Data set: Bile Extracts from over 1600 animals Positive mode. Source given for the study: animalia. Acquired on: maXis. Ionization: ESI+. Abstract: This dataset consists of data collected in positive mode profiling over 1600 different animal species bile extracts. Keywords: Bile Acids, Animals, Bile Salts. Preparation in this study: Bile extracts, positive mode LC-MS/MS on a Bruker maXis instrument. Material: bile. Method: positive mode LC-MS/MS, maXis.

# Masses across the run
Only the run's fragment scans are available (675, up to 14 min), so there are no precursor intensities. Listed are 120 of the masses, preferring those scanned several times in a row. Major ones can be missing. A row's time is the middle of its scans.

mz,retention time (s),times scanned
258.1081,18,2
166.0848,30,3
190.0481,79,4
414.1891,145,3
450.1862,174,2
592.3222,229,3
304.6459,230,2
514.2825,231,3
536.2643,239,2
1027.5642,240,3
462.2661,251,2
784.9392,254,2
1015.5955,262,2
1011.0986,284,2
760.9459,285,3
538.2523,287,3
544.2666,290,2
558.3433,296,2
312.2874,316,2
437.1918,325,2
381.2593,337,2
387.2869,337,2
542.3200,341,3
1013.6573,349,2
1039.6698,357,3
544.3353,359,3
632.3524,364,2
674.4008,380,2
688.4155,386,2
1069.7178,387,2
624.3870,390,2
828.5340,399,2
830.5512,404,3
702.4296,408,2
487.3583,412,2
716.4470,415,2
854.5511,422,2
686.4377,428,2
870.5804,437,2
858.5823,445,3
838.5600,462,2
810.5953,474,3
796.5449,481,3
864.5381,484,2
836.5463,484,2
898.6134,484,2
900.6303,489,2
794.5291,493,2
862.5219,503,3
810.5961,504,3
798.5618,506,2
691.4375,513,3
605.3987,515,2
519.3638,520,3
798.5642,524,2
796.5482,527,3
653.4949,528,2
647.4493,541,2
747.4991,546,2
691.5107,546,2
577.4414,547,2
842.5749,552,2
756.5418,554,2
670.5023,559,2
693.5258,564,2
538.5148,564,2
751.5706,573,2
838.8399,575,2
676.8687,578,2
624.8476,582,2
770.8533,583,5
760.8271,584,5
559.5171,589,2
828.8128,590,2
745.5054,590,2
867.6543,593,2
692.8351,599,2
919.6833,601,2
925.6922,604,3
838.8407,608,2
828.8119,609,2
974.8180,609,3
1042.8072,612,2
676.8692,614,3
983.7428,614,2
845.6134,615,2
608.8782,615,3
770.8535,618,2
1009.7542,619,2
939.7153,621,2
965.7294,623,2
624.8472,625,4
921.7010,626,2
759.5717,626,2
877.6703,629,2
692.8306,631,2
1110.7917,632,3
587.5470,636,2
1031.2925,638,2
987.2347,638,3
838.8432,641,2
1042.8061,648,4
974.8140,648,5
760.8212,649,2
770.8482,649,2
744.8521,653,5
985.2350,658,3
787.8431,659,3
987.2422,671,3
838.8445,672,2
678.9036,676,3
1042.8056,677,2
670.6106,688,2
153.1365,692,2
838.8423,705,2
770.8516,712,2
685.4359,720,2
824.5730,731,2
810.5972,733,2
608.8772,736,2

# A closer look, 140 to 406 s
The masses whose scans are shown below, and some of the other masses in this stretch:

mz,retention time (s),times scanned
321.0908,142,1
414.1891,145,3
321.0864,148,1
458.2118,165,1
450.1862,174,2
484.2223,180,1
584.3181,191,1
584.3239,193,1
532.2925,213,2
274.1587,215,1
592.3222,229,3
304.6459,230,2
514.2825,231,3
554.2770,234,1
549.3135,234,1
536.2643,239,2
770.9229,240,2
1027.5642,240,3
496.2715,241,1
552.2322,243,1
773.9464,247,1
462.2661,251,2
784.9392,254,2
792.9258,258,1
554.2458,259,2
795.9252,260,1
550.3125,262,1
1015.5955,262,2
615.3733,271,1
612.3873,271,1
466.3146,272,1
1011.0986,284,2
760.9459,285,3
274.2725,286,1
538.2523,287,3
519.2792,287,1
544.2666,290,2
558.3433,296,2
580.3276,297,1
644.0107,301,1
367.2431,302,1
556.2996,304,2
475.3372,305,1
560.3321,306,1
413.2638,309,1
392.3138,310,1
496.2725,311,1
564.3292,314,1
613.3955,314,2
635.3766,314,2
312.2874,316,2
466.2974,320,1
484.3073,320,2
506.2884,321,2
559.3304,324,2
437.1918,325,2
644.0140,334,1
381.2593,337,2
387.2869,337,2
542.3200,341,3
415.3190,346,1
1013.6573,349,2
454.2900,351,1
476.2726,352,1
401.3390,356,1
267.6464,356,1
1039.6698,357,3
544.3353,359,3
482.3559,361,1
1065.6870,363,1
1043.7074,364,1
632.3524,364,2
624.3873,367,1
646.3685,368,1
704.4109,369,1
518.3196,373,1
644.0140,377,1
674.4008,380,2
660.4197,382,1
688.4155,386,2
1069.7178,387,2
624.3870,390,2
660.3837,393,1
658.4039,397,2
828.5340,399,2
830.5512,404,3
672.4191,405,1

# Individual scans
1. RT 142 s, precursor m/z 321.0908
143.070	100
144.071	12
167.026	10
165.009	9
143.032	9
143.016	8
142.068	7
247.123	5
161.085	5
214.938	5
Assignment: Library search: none. Ranked ion formulas (unconfirmed): C15H17N2O4S+ 0.15.

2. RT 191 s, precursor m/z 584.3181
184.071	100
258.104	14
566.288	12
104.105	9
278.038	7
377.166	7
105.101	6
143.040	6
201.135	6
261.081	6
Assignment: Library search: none. No formula scored well. Small ions: 105.101 C4H13N2O+, 104.105 C5H14NO+.

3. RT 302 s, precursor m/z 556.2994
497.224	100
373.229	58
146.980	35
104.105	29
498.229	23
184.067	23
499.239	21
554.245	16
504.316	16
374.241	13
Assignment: Likely the lipid PC 18:2 (C26H48NO8P, [M+Na]+). This scan alone may not settle the call. Confidence 0.82.
Fragment ions:
  m/z 146.980 C2H5NaO4P+
  m/z 497.224 C23H39NaO8P+
  m/z 499.239 C23H41NaO8P+

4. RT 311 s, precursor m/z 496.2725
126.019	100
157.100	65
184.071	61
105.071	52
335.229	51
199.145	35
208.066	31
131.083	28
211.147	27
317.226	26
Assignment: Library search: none. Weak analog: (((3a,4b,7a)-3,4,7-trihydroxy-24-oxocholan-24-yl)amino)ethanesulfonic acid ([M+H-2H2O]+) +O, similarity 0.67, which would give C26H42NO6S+. No formula scored well.

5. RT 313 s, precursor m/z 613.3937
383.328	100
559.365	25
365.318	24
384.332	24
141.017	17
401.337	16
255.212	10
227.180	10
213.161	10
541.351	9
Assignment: Tentatively cholestane-3,7,12,25-tetrol-3-glucuronide, CC(CCCC(C)(C)O)C1CCC2C3C(O)CC4CC(OC5OC(C(=O)O)C(O)C(O)C5O)CCC4(C)C3CC(O)C12C or a related isomer (C33H56O10, [M+H]+). Confidence 0.51. Likely class: Steroids and steroid derivatives.
Possible structures for C33H56O10 [M+H]+ (probability):
  cholestane-3,7,12,25-tetrol-3-glucuronide, CC(CCCC(C)(C)O)C1CCC2C3C(O)CC4CC(OC5OC(C(=O)O)C(O)C(O)C5O)CCC4(C)C3CC(O)C12C, p=19%
  something else, p=81%
Fragment ions:
  m/z 141.017 C6H5O4+
  m/z 227.180 C17H23+
  m/z 255.212 C19H27+
  m/z 383.328 C27H43O+
  m/z 541.351 C33H49O6+
  m/z 559.365 C33H51O7+

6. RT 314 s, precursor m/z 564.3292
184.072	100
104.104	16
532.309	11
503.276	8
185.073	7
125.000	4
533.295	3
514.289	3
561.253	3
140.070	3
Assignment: Best ion formula, uncertain: C27H51NO9P+. Confidence 0.56.
Possible structures for C27H50NO9P [M+H]+ (probability):
  CC(=O)CCCCCCC(=O)CCC(COP(=O)([O-])OCC[N+](C)(C)C)OC(=O)CCCCCCC(C)=O, p=10%
  something else, p=90%
Fragment ions:
  m/z 125.000 C2H6O4P+
  m/z 503.276 C25H44O8P+

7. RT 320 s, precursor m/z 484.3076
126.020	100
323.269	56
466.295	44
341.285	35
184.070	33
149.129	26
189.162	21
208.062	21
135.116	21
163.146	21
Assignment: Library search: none. No formula scored well. Mass differences fit H2O to 466.295.

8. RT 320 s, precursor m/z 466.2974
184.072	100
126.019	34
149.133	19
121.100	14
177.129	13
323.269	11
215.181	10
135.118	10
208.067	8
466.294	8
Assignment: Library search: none. No formula scored well. Small ions: 149.133 C11H17+, 135.118 C10H15+.

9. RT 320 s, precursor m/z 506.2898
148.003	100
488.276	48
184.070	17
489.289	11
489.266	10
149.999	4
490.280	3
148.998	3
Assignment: Likely formula C26H45NO5S ([M+Na]+, ion C26H45NNaO5S+). Confidence 0.94. Likely class: Steroids and steroid derivatives.
Possible structures for C26H45NO5S [M+Na]+ (probability):
  CC(CCC(=O)NCCS(=O)(=O)O)C1CCC2C3C(O)CC4CCCCC4(C)C3CCC12C, p=8%
  Taurolithocholic acid, CC(CCC(=O)NCCS(=O)(=O)O)C1CCC2C3CCC4CC(O)CCC4(C)C3CCC12C, p=7%
  something else, p=85%
Fragment ions:
  m/z 488.276 C26H43NNaO4S+
  m/z 489.266 C26H42NaO5S+

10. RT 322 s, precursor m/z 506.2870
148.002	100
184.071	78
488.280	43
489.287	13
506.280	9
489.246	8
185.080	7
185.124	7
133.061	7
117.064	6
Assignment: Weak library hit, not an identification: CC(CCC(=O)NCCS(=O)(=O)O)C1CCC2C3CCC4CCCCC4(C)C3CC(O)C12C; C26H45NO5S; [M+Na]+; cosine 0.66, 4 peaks. No formula scored well. Mass differences fit H2O to 488.280. Small ions: 117.064 C4H9N2O2+.

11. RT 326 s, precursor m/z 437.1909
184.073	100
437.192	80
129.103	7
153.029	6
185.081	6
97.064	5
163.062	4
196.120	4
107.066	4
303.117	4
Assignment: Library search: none. Ranked ion formulas (unconfirmed): C21H29N2O8+ 0.14. Small ions: 129.103 C6H13N2O+.

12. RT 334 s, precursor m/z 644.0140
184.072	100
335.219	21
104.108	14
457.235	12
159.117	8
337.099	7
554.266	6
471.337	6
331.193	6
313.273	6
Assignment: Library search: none. No formula scored well. Small ions: 159.117 C12H15+, 104.108 C5H14NO+.

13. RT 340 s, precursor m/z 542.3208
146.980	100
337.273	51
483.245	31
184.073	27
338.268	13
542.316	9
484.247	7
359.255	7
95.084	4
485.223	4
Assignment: Likely formula C26H50NO7P ([M+Na]+, ion C26H50NNaO7P+). Confidence 0.95. Likely class: Glycerophospholipids.
Fragment ions:
  m/z 146.980 C2H5NaO4P+
  m/z 483.245 C23H41NaO7P+
  m/z 542.316 C26H50NNaO7P+ (precursor)

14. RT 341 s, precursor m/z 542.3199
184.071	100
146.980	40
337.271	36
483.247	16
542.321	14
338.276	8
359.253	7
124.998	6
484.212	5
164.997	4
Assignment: Best ion formula, uncertain: C26H50NNaO7P+. Confidence 0.87. Likely class: Glycerophospholipids.
Fragment ions:
  m/z 483.247 C23H41NaO7P+
  m/z 542.321 C26H50NNaO7P+ (precursor)

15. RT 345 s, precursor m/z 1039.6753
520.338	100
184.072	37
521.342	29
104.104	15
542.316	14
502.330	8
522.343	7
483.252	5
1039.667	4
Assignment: Ion formula C52H101N2O14P2+; adduct and structure open. This ion alone may not settle the call. Some main peaks are unassigned, so the spectrum may be mixed.

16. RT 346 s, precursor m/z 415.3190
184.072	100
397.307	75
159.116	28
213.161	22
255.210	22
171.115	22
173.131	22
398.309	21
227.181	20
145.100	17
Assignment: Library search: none. No formula scored well. Mass differences fit H2O to 397.307.

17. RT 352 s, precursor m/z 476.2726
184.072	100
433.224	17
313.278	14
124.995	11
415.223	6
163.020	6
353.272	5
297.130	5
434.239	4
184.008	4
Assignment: Best ion formula, uncertain: C21H44NNaO7P+. Confidence 0.88. Likely class: Glycerophospholipids. This scan alone may not settle the call.
Fragment ions:
  m/z 415.223 C19H37NaO6P+

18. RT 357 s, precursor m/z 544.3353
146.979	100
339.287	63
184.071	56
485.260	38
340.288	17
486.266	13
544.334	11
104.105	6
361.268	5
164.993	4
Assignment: Ion formula C26H52NNaO7P+; adduct and structure open. Confidence 1.00. Likely class: Glycerophospholipids.
Fragment ions:
  m/z 485.260 C23H43NaO7P+
  m/z 544.334 C26H52NNaO7P+ (precursor)

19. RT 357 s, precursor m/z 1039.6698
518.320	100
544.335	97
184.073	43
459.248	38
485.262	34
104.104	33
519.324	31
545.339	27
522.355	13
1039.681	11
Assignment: Best ion formula, uncertain: C52H101N2O14P2+. This scan alone may not settle the call. Confidence 0.80.

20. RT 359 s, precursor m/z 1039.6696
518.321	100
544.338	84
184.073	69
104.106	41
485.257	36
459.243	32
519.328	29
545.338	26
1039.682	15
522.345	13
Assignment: Likely the lipid LPC 18:2 (C26H50NO7P, [2M+H]+). This ion alone may not settle the call. Confidence 0.71.
Fragment ions:
  m/z 104.106 C5H14NO+
  m/z 1039.682 C52H101N2O14P2+ (precursor)

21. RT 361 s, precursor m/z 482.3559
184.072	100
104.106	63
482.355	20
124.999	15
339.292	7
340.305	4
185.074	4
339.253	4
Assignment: Likely the lipid LPC O-16:0 (C24H52NO6P, [M+H]+). Confidence 0.86.
Fragment ions:
  m/z 104.106 C5H14NO+
  m/z 124.999 C2H6O4P+
  m/z 339.292 C21H39O3+
  m/z 482.355 C24H53NO6P+ (precursor)

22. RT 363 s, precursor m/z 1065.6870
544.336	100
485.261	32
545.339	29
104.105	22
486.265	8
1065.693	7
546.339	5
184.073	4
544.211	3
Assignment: Ion formula C52H104N2NaO14P2+; adduct and structure open. Some main peaks are unassigned, so the spectrum may be mixed.

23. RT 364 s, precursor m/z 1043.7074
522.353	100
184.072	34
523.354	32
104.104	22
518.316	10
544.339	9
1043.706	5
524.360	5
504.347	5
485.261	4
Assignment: Ion formula C52H105N2O14P2+; adduct and structure open. Some main peaks are unassigned, so the spectrum may be mixed.

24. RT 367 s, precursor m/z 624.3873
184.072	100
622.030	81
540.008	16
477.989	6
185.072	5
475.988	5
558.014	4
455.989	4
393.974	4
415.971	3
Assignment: A weak lead: PC 22:1;O2, C30H58NO10P, [M+H]+. Confidence 0.71.

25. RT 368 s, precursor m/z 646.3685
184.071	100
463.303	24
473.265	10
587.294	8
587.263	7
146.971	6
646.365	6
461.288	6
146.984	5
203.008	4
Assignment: Comes out with scan 24, and together they fit one molecule, C30H58NO10P, as [M+H]+ there and [M+Na]+ here. That would make the ion C30H58NNaO10P+.
Fragment ions:
  m/z 146.984 C4H4O4P+
  m/z 587.294 C27H49NaO10P+
  m/z 646.365 C30H58NNaO10P+ (precursor)

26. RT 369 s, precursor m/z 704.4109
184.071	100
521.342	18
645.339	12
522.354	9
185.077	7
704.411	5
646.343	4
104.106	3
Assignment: Best ion formula, uncertain: C33H64NNaO11P+. Confidence 0.59.
Fragment ions:
  m/z 645.339 C30H55NaO11P+
  m/z 704.411 C33H64NNaO11P+ (precursor)

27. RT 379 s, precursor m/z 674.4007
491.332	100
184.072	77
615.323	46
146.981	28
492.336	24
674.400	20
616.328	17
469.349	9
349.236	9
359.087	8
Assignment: A weak lead: PC 24:1;O2, C32H62NO10P, [M+Na]+. Confidence 0.64.
Fragment ions:
  m/z 146.981 C2H5NaO4P+
  m/z 615.323 C29H53NaO10P+
  m/z 674.400 C32H62NNaO10P+ (precursor)

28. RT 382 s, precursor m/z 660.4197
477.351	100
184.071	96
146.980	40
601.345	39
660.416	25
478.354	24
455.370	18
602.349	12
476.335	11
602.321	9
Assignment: Best ion formula, uncertain: C32H64NNaO9P+. Confidence 0.87. Likely class: Glycerophospholipids.
Fragment ions:
  m/z 601.345 C29H55NaO9P+
  m/z 660.416 C32H64NNaO9P+ (precursor)

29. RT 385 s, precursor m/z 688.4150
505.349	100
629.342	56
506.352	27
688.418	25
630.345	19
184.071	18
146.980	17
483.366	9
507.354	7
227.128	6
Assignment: A weak lead: PC 25:1;O2, C33H64NO10P, [M+Na]+. Confidence 0.65.
Fragment ions:
  m/z 227.128 C12H19O4+
  m/z 629.342 C30H55NaO10P+
  m/z 688.418 C33H64NNaO10P+ (precursor)

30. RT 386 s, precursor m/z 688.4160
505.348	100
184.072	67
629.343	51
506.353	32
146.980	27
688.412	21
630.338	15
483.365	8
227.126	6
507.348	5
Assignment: A weak lead: PC 25:1;O2, C33H64NO10P, [M+Na]+. Confidence 0.64.
Fragment ions:
  m/z 629.343 C30H55NaO10P+
  m/z 630.338 C29H54NNaO10P+
  m/z 688.412 C33H64NNaO10P+ (precursor)

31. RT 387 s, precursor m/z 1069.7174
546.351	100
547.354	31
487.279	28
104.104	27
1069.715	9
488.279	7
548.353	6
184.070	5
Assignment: Ion formula C52H108N2NaO14P2+; adduct and structure open. Some main peaks are unassigned, so the spectrum may be mixed.

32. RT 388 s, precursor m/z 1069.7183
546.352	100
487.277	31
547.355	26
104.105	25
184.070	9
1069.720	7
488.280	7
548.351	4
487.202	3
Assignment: Ion formula C52H108N2NaO14P2+; adduct and structure open. Some main peaks are unassigned, so the spectrum may be mixed.

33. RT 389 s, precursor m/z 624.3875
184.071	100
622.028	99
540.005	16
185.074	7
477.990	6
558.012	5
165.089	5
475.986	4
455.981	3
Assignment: A weak lead: PC 22:1;O2, C30H58NO10P, [M+H]+.

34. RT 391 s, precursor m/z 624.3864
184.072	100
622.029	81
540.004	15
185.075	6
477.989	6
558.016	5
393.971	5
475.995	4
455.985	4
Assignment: A weak lead: PC 22:1;O2, C30H58NO10P, [M+H]+. Confidence 0.71.

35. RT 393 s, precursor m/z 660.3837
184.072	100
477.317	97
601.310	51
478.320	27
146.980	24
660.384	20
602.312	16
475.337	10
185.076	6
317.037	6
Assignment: Best ion formula, uncertain: C31H60NNaO10P+. Confidence 0.54.
Fragment ions:
  m/z 601.310 C28H51NaO10P+
  m/z 660.384 C31H60NNaO10P+ (precursor)

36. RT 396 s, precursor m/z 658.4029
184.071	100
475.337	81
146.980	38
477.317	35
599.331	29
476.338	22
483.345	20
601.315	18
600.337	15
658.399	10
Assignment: Best ion formula, uncertain: C32H62NNaO9P+. Confidence 0.77. Likely class: Glycerophospholipids.
Fragment ions:
  m/z 477.317 C26H46NaO6+
  m/z 599.331 C29H53NaO9P+
  m/z 658.399 C32H62NNaO9P+ (precursor)

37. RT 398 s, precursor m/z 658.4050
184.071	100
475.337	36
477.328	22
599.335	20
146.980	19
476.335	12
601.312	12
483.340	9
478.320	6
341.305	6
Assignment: Best ion formula, uncertain: C32H62NNaO9P+. Confidence 0.77. Likely class: Glycerophospholipids.
Fragment ions:
  m/z 146.980 C2H5NaO4P+
  m/z 341.305 C21H41O3+
  m/z 476.335 C26H47NNaO5+
  m/z 599.335 C29H53NaO9P+

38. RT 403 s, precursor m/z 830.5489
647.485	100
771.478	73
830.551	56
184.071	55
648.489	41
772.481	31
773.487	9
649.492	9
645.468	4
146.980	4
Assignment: Likely the lipid PC 34:1;O3 (C42H82NO11P, [M+Na]+). Confidence 0.81.
Fragment ions:
  m/z 146.980 C2H5NaO4P+
  m/z 771.478 C39H73NaO11P+
  m/z 830.551 C42H82NNaO11P+ (precursor)

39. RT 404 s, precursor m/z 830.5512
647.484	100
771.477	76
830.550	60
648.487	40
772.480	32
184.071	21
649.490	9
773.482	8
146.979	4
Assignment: Likely the lipid PC 34:1;O3 (C42H82NO11P, [M+Na]+). Confidence 0.81.
Fragment ions:
  m/z 771.477 C39H73NaO11P+
  m/z 830.550 C42H82NNaO11P+ (precursor)

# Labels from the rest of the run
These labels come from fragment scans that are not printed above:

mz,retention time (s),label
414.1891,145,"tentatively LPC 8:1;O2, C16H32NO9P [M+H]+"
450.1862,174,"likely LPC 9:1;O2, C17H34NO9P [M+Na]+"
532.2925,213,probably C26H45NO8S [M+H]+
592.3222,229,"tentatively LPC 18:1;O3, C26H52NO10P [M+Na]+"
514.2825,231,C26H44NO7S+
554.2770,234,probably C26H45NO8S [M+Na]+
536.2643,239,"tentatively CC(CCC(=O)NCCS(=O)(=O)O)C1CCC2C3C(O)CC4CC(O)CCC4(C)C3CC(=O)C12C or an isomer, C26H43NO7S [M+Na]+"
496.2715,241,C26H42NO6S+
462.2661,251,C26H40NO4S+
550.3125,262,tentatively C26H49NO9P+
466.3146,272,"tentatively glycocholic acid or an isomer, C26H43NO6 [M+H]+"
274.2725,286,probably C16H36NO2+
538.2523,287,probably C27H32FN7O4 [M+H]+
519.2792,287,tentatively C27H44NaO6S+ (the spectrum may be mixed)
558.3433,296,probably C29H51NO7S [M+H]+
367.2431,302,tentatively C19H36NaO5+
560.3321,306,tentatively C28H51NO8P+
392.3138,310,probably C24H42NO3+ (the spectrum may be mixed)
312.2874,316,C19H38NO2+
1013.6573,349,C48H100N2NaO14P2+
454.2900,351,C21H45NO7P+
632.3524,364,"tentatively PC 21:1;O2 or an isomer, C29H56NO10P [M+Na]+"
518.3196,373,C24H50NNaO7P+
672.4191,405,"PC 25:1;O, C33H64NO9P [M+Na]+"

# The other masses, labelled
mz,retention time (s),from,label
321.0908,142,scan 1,unknown
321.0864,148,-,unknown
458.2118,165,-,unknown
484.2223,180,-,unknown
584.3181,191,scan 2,unknown
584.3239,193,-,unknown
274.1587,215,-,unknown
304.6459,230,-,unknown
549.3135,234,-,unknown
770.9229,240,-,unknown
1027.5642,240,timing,probably [2M+H]+ of the molecule that gives 536.2643 (C26H43NO7S)
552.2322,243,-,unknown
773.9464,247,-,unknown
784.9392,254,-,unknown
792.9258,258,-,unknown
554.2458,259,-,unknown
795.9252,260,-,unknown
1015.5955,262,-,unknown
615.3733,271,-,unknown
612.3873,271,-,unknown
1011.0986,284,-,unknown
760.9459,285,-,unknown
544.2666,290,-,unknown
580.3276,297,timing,probably [M+Na]+ of the molecule that gives 558.3433 (C29H51NO7S)
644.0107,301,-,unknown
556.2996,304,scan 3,"likely PC 18:2, C26H48NO8P [M+Na]+"
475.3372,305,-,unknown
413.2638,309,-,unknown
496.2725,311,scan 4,unknown
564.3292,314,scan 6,tentatively C27H51NO9P+
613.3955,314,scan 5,"tentatively cholestane-3,7,12,25-tetrol-3-glucuronide or an isomer, C33H56O10 [M+H]+"
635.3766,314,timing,"probably [M+Na]+ of the molecule that gives 613.3955 (tentatively cholestane-3,7,12,25-tetrol-3-glucuronide or an isomer)"
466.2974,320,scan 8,unknown
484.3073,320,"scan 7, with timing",probably [M+H]+ of the molecule that gives 506.2884 (C26H45NO5S)
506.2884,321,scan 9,probably C26H45NO5S [M+Na]+
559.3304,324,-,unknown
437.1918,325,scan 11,unknown
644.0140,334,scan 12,unknown
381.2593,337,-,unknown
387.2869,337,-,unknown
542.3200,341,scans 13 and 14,probably C26H50NO7P [M+Na]+
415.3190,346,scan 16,unknown
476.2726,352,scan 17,tentatively C21H44NNaO7P+
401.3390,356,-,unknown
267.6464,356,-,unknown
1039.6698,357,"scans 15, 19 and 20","likely LPC 18:2, C26H50NO7P [2M+H]+"
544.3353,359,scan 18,C26H52NNaO7P+
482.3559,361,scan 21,"likely LPC O-16:0, C24H52NO6P [M+H]+"
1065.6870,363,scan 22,probably C52H104N2NaO14P2+ (the spectrum may be mixed)
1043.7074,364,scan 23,probably C52H105N2O14P2+ (the spectrum may be mixed)
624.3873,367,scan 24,"tentatively PC 22:1;O2, C30H58NO10P [M+H]+"
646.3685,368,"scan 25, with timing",probably [M+Na]+ of the molecule that gives 624.3873 (tentatively PC 22:1;O2)
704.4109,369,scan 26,tentatively C33H64NNaO11P+
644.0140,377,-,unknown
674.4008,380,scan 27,"tentatively PC 24:1;O2, C32H62NO10P [M+Na]+"
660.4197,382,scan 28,tentatively C32H64NNaO9P+
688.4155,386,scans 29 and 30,"tentatively PC 25:1;O2, C33H64NO10P [M+Na]+"
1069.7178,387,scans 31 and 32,probably C52H108N2NaO14P2+ (the spectrum may be mixed)
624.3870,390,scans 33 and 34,"tentatively PC 22:1;O2, C30H58NO10P [M+H]+"
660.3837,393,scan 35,tentatively C31H60NNaO10P+
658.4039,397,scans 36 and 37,tentatively C32H62NNaO9P+
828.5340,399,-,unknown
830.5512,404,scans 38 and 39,"likely PC 34:1;O3, C42H82NO11P [M+Na]+"

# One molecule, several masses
- At 239 s, 2 masses probably come from one molecule, tentatively CC(CCC(=O)NCCS(=O)(=O)O)C1CCC2C3C(O)CC4CC(O)CCC4(C)C3CC(=O)C12C or an isomer (C26H43NO7S): 536.2643 [M+Na]+ and 1027.5642 [2M+H]+.
- At 296 s, 2 masses probably come from one molecule, C29H51NO7S: 558.3433 [M+H]+ and 580.3276 [M+Na]+.
- At 314 s, 2 masses probably come from one molecule, tentatively cholestane-3,7,12,25-tetrol-3-glucuronide or an isomer (C33H56O10): 613.3955 [M+H]+ and 635.3766 [M+Na]+.
- At 321 s, 2 masses probably come from one molecule, C26H45NO5S: 506.2884 [M+Na]+ and 484.3073 [M+H]+.
- At 367 s, 2 masses probably come from one molecule, tentatively PC 22:1;O2 (C30H58NO10P): 624.3873 [M+H]+ and 646.3685 [M+Na]+.